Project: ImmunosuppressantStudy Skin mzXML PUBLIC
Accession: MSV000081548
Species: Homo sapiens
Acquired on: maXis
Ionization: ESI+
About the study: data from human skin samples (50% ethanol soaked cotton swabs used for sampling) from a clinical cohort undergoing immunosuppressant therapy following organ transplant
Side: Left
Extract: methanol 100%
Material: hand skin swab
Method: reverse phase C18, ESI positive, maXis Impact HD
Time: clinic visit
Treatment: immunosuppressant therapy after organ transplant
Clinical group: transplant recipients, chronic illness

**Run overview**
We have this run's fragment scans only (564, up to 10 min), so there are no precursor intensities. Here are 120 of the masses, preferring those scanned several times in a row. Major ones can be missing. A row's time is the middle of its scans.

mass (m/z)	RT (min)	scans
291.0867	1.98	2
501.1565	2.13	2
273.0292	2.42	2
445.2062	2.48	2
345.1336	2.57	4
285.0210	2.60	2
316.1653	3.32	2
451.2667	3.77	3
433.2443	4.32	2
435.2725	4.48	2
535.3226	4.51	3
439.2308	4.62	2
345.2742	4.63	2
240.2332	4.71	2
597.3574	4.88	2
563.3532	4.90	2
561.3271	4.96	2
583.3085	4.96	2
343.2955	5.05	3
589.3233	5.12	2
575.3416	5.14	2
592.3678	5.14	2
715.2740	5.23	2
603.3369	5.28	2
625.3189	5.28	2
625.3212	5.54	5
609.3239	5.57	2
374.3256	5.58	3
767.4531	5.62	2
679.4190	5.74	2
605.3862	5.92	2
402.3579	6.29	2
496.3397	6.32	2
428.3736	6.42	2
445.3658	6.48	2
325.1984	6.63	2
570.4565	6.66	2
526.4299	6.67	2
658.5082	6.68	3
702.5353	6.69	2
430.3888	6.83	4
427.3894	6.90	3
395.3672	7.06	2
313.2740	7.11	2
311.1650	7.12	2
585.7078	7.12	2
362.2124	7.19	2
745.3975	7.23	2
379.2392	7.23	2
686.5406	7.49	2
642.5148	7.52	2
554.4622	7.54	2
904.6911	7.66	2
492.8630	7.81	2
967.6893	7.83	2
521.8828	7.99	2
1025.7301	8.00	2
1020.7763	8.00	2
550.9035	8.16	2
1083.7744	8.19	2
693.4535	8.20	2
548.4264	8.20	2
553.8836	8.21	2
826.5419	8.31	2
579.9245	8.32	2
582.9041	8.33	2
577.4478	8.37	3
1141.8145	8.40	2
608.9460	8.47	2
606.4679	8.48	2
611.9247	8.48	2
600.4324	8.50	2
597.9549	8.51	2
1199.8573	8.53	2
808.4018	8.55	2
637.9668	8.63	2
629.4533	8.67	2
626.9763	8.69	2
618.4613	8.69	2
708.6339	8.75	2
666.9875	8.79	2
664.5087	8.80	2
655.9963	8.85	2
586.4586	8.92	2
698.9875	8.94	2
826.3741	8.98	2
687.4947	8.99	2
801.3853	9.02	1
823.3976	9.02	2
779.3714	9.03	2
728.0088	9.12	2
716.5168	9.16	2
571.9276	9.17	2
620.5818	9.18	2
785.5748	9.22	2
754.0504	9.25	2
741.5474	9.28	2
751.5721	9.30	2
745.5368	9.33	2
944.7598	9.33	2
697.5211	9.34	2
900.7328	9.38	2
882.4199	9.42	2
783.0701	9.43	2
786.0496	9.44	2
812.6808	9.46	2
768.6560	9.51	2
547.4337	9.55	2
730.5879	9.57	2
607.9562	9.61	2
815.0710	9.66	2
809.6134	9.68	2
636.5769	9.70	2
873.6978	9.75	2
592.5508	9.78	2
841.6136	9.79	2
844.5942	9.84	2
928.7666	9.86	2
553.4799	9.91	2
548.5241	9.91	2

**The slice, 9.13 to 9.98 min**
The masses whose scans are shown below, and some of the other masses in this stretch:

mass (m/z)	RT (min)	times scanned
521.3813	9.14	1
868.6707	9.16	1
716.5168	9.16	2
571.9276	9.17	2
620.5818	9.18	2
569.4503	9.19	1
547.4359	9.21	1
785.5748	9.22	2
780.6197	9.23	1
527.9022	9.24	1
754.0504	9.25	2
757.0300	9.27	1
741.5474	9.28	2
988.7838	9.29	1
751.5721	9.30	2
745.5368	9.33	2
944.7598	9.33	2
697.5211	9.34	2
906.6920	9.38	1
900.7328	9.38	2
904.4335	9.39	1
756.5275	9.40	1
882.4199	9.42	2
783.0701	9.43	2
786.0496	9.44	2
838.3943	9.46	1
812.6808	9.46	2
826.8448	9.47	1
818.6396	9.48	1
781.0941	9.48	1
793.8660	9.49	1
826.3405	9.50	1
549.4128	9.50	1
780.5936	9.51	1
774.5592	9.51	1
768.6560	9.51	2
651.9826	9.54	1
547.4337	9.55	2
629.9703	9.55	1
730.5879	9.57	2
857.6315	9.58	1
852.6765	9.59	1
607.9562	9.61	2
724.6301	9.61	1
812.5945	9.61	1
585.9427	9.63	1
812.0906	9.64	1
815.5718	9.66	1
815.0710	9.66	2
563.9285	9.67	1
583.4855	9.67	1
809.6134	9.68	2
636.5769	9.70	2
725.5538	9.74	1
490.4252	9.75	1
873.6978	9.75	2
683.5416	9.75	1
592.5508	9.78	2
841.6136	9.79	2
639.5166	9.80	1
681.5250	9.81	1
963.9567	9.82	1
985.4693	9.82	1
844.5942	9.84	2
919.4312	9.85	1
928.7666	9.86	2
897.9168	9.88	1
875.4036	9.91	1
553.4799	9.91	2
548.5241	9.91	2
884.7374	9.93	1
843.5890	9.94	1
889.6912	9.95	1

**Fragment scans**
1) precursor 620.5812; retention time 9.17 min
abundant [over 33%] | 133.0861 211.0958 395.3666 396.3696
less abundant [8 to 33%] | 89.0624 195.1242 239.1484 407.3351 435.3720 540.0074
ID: No formula scored well. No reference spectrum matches.

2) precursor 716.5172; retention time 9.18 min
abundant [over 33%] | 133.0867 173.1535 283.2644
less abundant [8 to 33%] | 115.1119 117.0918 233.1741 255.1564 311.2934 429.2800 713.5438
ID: Low-mass fragments fit 117.0918 C6H13O2+. No formula scored well. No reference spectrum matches.

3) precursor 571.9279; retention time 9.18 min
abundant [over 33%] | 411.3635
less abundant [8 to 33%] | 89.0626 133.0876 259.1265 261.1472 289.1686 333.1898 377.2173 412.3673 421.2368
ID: No formula scored well. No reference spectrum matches.

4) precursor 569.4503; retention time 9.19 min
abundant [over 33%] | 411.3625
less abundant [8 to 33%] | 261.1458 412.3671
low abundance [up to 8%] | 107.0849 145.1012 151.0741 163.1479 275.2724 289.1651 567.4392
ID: Candidate ion formulas, none certain: C32H61N2O6+, score 0.10. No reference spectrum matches.

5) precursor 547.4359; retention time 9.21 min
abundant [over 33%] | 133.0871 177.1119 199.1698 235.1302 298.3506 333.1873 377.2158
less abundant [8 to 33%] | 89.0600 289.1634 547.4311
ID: Tentative composition C34H59O5+. Some main peaks are unassigned, so the spectrum may be mixed.

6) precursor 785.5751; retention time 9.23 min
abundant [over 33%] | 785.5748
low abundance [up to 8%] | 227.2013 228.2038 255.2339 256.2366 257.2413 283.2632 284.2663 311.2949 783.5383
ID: The ion is C42H82NaO11+. Another ion of the same compound would help confirm this.

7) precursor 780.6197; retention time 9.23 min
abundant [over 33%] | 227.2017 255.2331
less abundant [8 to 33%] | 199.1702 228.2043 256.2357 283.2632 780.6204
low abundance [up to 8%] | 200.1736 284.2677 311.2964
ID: Ion C42H86NO11+, likely [M+NH4]+ of C42H82O11; structure open. Likely class: Glycerolipids.
Annotated peaks:
199.1702 C12H23O2+
227.2017 C14H27O2+
255.2331 C16H31O2+
780.6204 precursor
Possible structures for C42H82O11 [M+NH4]+ (probability):
CCCCCCCCCCCCCC(=O)OCCOCCOCCOCCOCCOCCOCCOCCOC(=O)CCCCCCCCCCC (in silico), p=21%
not listed, p=79%

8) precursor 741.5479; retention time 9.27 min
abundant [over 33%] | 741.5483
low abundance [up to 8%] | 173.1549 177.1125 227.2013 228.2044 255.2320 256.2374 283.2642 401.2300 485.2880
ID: No formula scored well. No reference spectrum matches.

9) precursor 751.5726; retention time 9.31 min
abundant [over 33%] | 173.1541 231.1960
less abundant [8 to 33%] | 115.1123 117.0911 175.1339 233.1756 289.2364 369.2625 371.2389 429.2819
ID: Low-mass fragments fit 173.1541 C10H21O2+, 115.1123 C7H15O+. No formula scored well. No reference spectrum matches.

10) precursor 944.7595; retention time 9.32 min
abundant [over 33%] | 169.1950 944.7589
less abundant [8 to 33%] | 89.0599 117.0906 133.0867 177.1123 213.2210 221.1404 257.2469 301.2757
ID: Low-mass fragments fit 169.1950 C12H25+, 89.0599 C4H9O2+. No formula scored well. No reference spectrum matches.

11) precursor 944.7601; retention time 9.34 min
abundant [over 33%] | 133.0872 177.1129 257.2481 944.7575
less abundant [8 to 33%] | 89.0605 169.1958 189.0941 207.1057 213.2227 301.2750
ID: Low-mass fragments fit 169.1958 C12H25+, 89.0605 C4H9O2+. No formula scored well. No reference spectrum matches.

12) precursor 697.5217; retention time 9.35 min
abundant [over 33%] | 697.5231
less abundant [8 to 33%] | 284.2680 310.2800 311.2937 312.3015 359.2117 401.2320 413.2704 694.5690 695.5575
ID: Tentative composition C38H74NaO9+. Another ion of the same compound would help confirm this.

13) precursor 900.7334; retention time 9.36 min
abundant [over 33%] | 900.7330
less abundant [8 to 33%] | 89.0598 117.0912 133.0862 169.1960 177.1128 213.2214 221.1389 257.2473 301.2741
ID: Low-mass fragments fit 169.1960 C12H25+, 89.0598 C4H9O2+. No formula scored well. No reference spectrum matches.

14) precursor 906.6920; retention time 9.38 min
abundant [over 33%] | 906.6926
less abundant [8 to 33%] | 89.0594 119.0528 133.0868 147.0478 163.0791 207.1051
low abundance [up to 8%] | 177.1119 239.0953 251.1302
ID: Low-mass fragments fit 89.0594 C4H9O2+. No formula scored well. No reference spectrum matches.

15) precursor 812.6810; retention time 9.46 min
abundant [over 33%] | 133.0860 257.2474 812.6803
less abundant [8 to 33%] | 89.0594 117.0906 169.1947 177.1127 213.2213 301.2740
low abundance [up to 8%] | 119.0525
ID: Ion C44H94NO11+, likely [M+NH4]+ of C44H90O11; structure open.
Annotated peaks:
117.0906 C6H13O2+
169.1947 C12H25+
213.2213 C14H29O+
257.2474 C16H33O2+
301.2740 C18H37O3+
812.6803 precursor
Possible structures for C44H90O11 [M+NH4]+ (probability):
CCCCCCCCCCCCOCCOCCOCCOCCOCCOCCOCCOCCOCCOCCOCCCCCCCCCCCC, p=48%
not listed, p=52%

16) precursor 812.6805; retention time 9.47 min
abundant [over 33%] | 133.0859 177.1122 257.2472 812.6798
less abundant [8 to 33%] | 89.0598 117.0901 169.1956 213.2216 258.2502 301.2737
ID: Ion C44H94NO11+, likely [M+NH4]+ of C44H90O11; structure open.
Annotated peaks:
117.0901 C6H13O2+
169.1956 C12H25+
213.2216 C14H29O+
257.2472 C16H33O2+
301.2737 C18H37O3+
812.6798 precursor
Possible structures for C44H90O11 [M+NH4]+ (probability):
CCCCCCCCCCCCOCCOCCOCCOCCOCCOCCOCCOCCOCCOCCOCCCCCCCCCCCC, p=48%
not listed, p=52%

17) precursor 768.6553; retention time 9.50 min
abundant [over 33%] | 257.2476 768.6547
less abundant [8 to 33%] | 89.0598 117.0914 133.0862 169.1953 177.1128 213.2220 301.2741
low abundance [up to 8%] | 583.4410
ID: Ion C42H90NO10+, likely [M+NH4]+ of C42H86O10; structure open. Likely class: Organooxygen compounds.
Annotated peaks:
117.0914 C6H13O2+
169.1953 C12H25+
213.2220 C14H29O+
257.2476 C16H33O2+
301.2741 C18H37O3+
583.4410 C30H63O10+ (C12H27N lost)
768.6547 precursor
Possible structures for C42H86O10 [M+NH4]+ (probability):
CCCCCCCCCCCCOCCOCCOCCOCCOCCOCCOCCOCCOCCOCCCCCCCCCCCC, p=48%
CCCCCCCCCCCCCCCCCCCCCCCCOCCOCCOCCOCCOCCOCCOCCOCCOCCO, p=5%
not listed, p=47%

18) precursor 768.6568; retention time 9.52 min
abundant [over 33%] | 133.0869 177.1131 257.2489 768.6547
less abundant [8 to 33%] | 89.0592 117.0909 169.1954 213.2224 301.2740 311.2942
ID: Ion C42H90NO10+, likely [M+NH4]+ of C42H86O10; structure open. Likely class: Organooxygen compounds.
Annotated peaks:
117.0909 C6H13O2+
169.1954 C12H25+
213.2224 C14H29O+
257.2489 C16H33O2+
301.2740 C18H37O3+
311.2942 C20H39O2+
768.6547 precursor
Possible structures for C42H86O10 [M+NH4]+ (probability):
CCCCCCCCCCCCOCCOCCOCCOCCOCCOCCOCCOCCOCCOCCCCCCCCCCCC, p=48%
CCCCCCCCCCCCCCCCCCCCCCCCOCCOCCOCCOCCOCCOCCOCCOCCOCCO, p=5%
not listed, p=47%

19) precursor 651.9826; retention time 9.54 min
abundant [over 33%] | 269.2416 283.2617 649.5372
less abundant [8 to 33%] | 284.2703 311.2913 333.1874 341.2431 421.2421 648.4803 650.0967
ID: No formula scored well. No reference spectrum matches.

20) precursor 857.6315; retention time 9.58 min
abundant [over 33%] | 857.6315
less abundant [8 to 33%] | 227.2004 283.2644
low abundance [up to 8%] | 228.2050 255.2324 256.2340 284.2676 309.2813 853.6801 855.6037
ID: Tentatively CCCCCCCCCCCCCCCC(=O)OCCOCCOCCOCCOCCOCCOCCOCCOCCOC(=O)CCCCCCCCCCC or a related isomer (C46H90O12, [M+Na]+).

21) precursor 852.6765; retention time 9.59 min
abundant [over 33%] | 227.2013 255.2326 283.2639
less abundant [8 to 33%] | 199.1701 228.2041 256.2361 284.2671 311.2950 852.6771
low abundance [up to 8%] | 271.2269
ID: Elutes with scan 20, and together they fit one molecule, C46H90O12, as [M+Na]+ there and [M+NH4]+ here. That would make the ion C46H94NO12+.
Annotated peaks:
199.1701 C12H23O2+
227.2013 C14H27O2+
255.2326 C16H31O2+
271.2269 C16H31O3+
311.2950 C20H39O2+
852.6771 precursor
Possible structures for C46H90O12 [M+NH4]+ (probability):
CCCCCCCCCCCCCCCC(=O)OCCOCCOCCOCCOCCOCCOCCOCCOCCOC(=O)CCCCCCCCCCC, p=48%
CCCCCCCCCCCCCC(=O)OCCOCCOCCOCCOCCOCCOCCOCCOCCOC(=O)CCCCCCCCCCCCC (in silico), p=6%
not listed, p=46%

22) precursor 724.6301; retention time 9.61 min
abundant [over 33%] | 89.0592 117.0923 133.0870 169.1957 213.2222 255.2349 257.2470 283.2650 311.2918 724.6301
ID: Ion C40H86NO9+, likely [M+NH4]+ of C40H82O9; structure open.

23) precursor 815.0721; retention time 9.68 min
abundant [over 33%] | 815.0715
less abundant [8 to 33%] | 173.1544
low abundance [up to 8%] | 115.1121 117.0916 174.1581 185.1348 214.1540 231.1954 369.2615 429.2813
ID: Low-mass fragments fit 173.1544 C10H21O2+, 117.0916 C6H13O2+, 115.1121 C7H15O+. No formula scored well. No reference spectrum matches.

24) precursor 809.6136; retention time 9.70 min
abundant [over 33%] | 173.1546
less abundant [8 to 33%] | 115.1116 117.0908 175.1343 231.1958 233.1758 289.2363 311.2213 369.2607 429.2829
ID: Low-mass fragments fit 173.1546 C10H21O2+. No formula scored well. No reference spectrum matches.

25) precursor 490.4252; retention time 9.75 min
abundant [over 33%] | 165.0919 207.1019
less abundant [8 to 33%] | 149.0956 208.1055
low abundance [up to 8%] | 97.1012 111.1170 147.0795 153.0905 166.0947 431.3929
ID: C31H52O3, [M+NH4]+: alpha-TOCHOPHERYL ACETATE or an isomer (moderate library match). CC(=O)Oc1c(C)c(C)c2c(c1C)CCC(C)(CCCC(C)CCCC(C)CCCC(C)C)O2 The spectrum does not place double bonds or branches. Belongs to Prenol lipids.
Annotated peaks:
97.1012 C7H13+
111.1170 C8H15+
147.0795 C10H11O+
149.0956 C10H13O+
153.0905 C9H13O2+
165.0919 C10H13O2+
207.1019 C12H15O3+

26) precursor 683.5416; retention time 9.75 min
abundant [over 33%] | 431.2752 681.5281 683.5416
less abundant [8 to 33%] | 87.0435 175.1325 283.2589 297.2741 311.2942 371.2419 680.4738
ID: Low-mass fragments fit 87.0435 C4H7O2+. No formula scored well. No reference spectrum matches.

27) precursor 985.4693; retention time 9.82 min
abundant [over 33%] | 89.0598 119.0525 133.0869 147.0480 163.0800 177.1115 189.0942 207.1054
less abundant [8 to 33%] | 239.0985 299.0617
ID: Low-mass fragments fit 89.0598 C4H9O2+. No formula scored well. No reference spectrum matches.

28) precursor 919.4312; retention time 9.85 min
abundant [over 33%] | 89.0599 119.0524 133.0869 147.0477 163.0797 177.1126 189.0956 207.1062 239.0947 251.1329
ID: Low-mass fragments fit 89.0599 C4H9O2+. No formula scored well. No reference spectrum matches.

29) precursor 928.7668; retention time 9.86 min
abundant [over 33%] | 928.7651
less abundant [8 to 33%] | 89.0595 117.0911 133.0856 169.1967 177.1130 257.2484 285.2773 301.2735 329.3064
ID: Ion C50H106NO13+, likely [M+NH4]+ of C50H102O13; structure open. Likely class: Organooxygen compounds.
Annotated peaks:
117.0911 C6H13O2+
257.2484 C16H33O2+
285.2773 C18H37O2+
301.2735 C18H37O3+
329.3064 C20H41O3+
928.7651 precursor
Possible structures for C50H102O13 [M+NH4]+ (probability):
CCCCCCCCCCCCCCOCCOCCOCCOCCOCCOCCOCCOCCOCCOCCOCCOCCOCCCCCCCCCCCC (in silico), p=17%
not listed, p=83%

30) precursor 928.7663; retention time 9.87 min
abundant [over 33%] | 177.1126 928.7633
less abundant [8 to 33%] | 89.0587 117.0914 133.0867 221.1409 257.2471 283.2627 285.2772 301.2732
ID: The ion is C50H106NO13+. Likely class: Organooxygen compounds.
Annotated peaks:
117.0914 C6H13O2+
257.2471 C16H33O2+
285.2772 C18H37O2+
301.2732 C18H37O3+
928.7633 precursor

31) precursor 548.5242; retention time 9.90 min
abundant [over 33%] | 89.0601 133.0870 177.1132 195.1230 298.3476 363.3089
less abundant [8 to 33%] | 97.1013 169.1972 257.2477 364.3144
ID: The ion is C32H70NO5+.
Annotated peaks:
97.1013 C7H13+
195.1230 C8H19O5+
257.2477 C16H33O2+
298.3476 C20H44N+
363.3089 C20H43O5+ (C12H27N lost)

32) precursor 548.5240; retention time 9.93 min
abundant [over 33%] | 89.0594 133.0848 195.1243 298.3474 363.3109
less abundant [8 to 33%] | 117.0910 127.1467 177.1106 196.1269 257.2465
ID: Tentative composition C32H70NO5+. A better scan would help confirm this.

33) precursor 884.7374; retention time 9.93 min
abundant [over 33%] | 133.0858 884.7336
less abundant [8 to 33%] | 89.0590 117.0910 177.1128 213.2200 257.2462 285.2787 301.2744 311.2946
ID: Ion C48H102NO12+, likely [M+NH4]+ of C48H98O12; structure open.
Annotated peaks:
117.0910 C6H13O2+
257.2462 C16H33O2+
285.2787 C18H37O2+
301.2744 C18H37O3+
311.2946 C20H39O2+
884.7336 precursor
Possible structures for C48H98O12 [M+NH4]+ (probability):
CCCCCCCCCCCCCCOCCOCCOCCOCCOCCOCCOCCOCCOCCOCCOCCOCCCCCCCCCCCC (in silico), p=13%
not listed, p=87%

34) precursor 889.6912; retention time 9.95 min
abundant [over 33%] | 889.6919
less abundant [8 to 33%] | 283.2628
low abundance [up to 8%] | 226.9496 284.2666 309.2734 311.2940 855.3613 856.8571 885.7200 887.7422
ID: Elutes with scan 33, and together they fit one molecule, C48H98O12, as [M+NH4]+ there and [M+Na]+ here. So this ion is probably C48H98NaO12+.

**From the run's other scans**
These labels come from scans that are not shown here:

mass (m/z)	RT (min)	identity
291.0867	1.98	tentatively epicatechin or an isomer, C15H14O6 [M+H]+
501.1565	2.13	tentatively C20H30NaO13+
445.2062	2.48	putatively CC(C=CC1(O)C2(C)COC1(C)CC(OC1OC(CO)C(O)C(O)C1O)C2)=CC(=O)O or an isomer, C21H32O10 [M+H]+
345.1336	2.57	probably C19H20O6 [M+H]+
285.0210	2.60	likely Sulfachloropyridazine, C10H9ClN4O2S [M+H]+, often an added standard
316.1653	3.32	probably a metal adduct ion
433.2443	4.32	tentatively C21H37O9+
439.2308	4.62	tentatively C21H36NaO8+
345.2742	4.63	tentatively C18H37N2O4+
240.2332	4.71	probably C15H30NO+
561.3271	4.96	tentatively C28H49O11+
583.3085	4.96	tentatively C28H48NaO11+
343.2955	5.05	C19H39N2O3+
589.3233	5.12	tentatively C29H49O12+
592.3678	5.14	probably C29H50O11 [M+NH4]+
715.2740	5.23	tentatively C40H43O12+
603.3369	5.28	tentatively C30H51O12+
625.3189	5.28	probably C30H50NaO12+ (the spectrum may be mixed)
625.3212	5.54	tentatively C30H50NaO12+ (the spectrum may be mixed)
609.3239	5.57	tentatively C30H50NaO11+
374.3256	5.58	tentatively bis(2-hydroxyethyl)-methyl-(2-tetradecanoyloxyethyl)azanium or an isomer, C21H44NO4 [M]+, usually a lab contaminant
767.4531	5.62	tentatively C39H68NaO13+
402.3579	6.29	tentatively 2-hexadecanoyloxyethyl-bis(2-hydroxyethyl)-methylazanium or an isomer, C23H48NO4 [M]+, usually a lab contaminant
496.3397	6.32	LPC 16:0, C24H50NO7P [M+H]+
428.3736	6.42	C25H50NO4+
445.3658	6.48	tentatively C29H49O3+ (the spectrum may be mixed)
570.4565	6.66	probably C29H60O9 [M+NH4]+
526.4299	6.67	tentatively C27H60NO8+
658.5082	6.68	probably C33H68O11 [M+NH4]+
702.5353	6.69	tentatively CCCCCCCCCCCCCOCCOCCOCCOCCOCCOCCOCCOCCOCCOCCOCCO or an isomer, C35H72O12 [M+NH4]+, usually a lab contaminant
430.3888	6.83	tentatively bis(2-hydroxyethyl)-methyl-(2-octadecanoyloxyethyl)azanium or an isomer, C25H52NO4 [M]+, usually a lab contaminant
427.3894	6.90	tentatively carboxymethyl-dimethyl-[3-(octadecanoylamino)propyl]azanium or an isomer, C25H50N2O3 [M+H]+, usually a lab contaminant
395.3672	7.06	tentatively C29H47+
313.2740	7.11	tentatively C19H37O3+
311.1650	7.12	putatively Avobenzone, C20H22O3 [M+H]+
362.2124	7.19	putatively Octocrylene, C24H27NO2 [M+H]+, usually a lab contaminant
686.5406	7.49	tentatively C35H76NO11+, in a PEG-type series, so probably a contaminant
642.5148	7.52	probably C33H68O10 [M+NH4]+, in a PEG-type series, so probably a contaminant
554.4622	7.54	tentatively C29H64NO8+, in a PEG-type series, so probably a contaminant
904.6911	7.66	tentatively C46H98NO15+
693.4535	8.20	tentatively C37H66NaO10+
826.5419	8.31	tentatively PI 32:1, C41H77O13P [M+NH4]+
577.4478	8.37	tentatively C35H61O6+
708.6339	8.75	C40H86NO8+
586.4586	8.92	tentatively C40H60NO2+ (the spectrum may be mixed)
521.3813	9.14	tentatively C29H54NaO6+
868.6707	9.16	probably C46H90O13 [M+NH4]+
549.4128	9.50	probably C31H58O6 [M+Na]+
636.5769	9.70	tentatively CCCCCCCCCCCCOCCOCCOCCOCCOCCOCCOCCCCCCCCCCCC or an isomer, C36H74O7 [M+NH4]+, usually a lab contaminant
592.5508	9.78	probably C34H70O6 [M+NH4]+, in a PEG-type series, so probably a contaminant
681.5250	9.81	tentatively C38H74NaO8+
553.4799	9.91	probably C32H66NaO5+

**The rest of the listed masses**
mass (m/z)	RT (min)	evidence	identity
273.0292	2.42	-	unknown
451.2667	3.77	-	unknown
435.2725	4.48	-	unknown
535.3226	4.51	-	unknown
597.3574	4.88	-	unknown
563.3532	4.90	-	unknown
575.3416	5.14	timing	probably [M+H]+ of the molecule that gives 592.3678 (C29H50O11)
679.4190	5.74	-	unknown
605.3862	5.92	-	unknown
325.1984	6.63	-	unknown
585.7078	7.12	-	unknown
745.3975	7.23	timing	probably [2M+Na]+ of the molecule that gives 362.2124 (putatively Octocrylene), usually a lab contaminant
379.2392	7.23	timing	probably [M+NH4]+ of the molecule that gives 362.2124 (putatively Octocrylene), usually a lab contaminant
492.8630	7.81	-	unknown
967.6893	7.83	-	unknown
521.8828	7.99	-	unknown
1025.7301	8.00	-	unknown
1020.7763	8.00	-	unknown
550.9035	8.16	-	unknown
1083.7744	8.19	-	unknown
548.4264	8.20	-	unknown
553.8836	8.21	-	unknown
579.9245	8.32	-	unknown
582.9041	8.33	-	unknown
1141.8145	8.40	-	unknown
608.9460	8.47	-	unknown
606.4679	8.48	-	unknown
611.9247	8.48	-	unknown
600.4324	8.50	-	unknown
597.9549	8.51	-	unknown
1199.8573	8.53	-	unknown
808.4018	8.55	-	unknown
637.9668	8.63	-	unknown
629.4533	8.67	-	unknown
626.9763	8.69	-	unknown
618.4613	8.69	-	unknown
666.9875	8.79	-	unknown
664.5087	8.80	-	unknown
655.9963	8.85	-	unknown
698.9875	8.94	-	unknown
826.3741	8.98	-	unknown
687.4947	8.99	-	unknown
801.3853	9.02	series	likely a PEG-type polymer or detergent, in a series 44.026 Da apart in neutral mass
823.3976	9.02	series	likely a PEG-type polymer or detergent, in a series 44.026 Da apart in neutral mass
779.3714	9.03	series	likely a PEG-type polymer or detergent, in a series 44.026 Da apart in neutral mass
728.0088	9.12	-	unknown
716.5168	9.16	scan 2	unknown
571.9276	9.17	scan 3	unknown
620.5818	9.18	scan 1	unknown
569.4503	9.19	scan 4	unknown
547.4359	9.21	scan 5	tentatively C34H59O5+ (the spectrum may be mixed)
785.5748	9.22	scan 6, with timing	probably [M+Na]+ of the molecule that gives 780.6197 (C42H82O11)
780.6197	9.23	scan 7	probably C42H82O11 [M+NH4]+
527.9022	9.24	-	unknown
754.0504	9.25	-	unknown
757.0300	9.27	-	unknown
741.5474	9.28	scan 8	unknown
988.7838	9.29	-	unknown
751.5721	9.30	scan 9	unknown
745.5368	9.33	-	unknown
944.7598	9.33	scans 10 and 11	unknown
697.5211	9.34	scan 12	tentatively C38H74NaO9+
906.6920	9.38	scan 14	unknown
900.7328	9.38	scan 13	unknown
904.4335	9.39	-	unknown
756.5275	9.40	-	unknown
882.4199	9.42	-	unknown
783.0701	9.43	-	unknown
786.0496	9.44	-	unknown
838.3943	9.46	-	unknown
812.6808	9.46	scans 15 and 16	probably C44H90O11 [M+NH4]+, in a PEG-type series, so probably a contaminant
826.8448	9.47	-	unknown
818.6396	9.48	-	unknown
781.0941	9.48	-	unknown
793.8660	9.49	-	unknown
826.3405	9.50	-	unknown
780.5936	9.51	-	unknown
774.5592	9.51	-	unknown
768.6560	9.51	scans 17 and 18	probably C42H86O10 [M+NH4]+, in a PEG-type series, so probably a contaminant
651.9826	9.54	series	likely a PEG-type polymer or detergent, in a series 44.026 Da apart in neutral mass
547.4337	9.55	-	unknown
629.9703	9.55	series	likely a PEG-type polymer or detergent, in a series 44.026 Da apart in neutral mass
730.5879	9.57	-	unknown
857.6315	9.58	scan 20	tentatively CCCCCCCCCCCCCCCC(=O)OCCOCCOCCOCCOCCOCCOCCOCCOCCOC(=O)CCCCCCCCCCC or an isomer, C46H90O12 [M+Na]+, usually a lab contaminant
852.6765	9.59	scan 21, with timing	probably [M+NH4]+ of the molecule that gives 857.6315 (C46H90O12), usually a lab contaminant
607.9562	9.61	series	likely a PEG-type polymer or detergent, in a series 44.026 Da apart in neutral mass
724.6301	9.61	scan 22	probably C40H82O9 [M+NH4]+, in a PEG-type series, so probably a contaminant
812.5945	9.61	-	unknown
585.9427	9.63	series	likely a PEG-type polymer or detergent, in a series 44.026 Da apart in neutral mass
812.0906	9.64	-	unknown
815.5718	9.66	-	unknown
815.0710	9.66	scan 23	unknown
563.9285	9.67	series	likely a PEG-type polymer or detergent, in a series 44.026 Da apart in neutral mass
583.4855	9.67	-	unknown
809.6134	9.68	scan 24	unknown
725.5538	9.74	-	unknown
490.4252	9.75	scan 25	tentatively alpha-TOCHOPHERYL ACETATE or an isomer, C31H52O3 [M+NH4]+
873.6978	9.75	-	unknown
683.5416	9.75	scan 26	unknown
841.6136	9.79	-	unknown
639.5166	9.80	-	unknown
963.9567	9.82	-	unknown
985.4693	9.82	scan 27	unknown
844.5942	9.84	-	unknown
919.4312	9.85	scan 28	unknown
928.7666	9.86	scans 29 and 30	probably C50H102O13 [M+NH4]+
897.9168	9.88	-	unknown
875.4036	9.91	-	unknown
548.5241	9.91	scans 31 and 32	C32H70NO5+, in a PEG-type series, so probably a contaminant
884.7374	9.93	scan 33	probably C48H98O12 [M+NH4]+
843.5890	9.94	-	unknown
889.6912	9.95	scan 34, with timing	probably [M+Na]+ of the molecule that gives 884.7374 (C48H98O12)

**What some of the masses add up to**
- At 5.14 min, 2 masses probably come from one molecule, C29H50O11: 592.3678 [M+NH4]+ and 575.3416 [M+H]+.
- At 7.19 min, 3 masses probably come from one molecule, putatively Octocrylene (C24H27NO2), usually a lab contaminant: 362.2124 [M+H]+, 379.2392 [M+NH4]+ and 745.3975 [2M+Na]+.
- At 9.23 min, 2 masses probably come from one molecule, C42H82O11: 780.6197 [M+NH4]+ and 785.5748 [M+Na]+.
- At 9.58 min, 2 masses probably come from one molecule, tentatively CCCCCCCCCCCCCCCC(=O)OCCOCCOCCOCCOCCOCCOCCOCCOCCOC(=O)CCCCCCCCCCC or an isomer (C46H90O12), usually a lab contaminant: 857.6315 [M+Na]+ and 852.6765 [M+NH4]+.
- At 9.93 min, 2 masses probably come from one molecule, C48H98O12: 884.7374 [M+NH4]+ and 889.6912 [M+Na]+.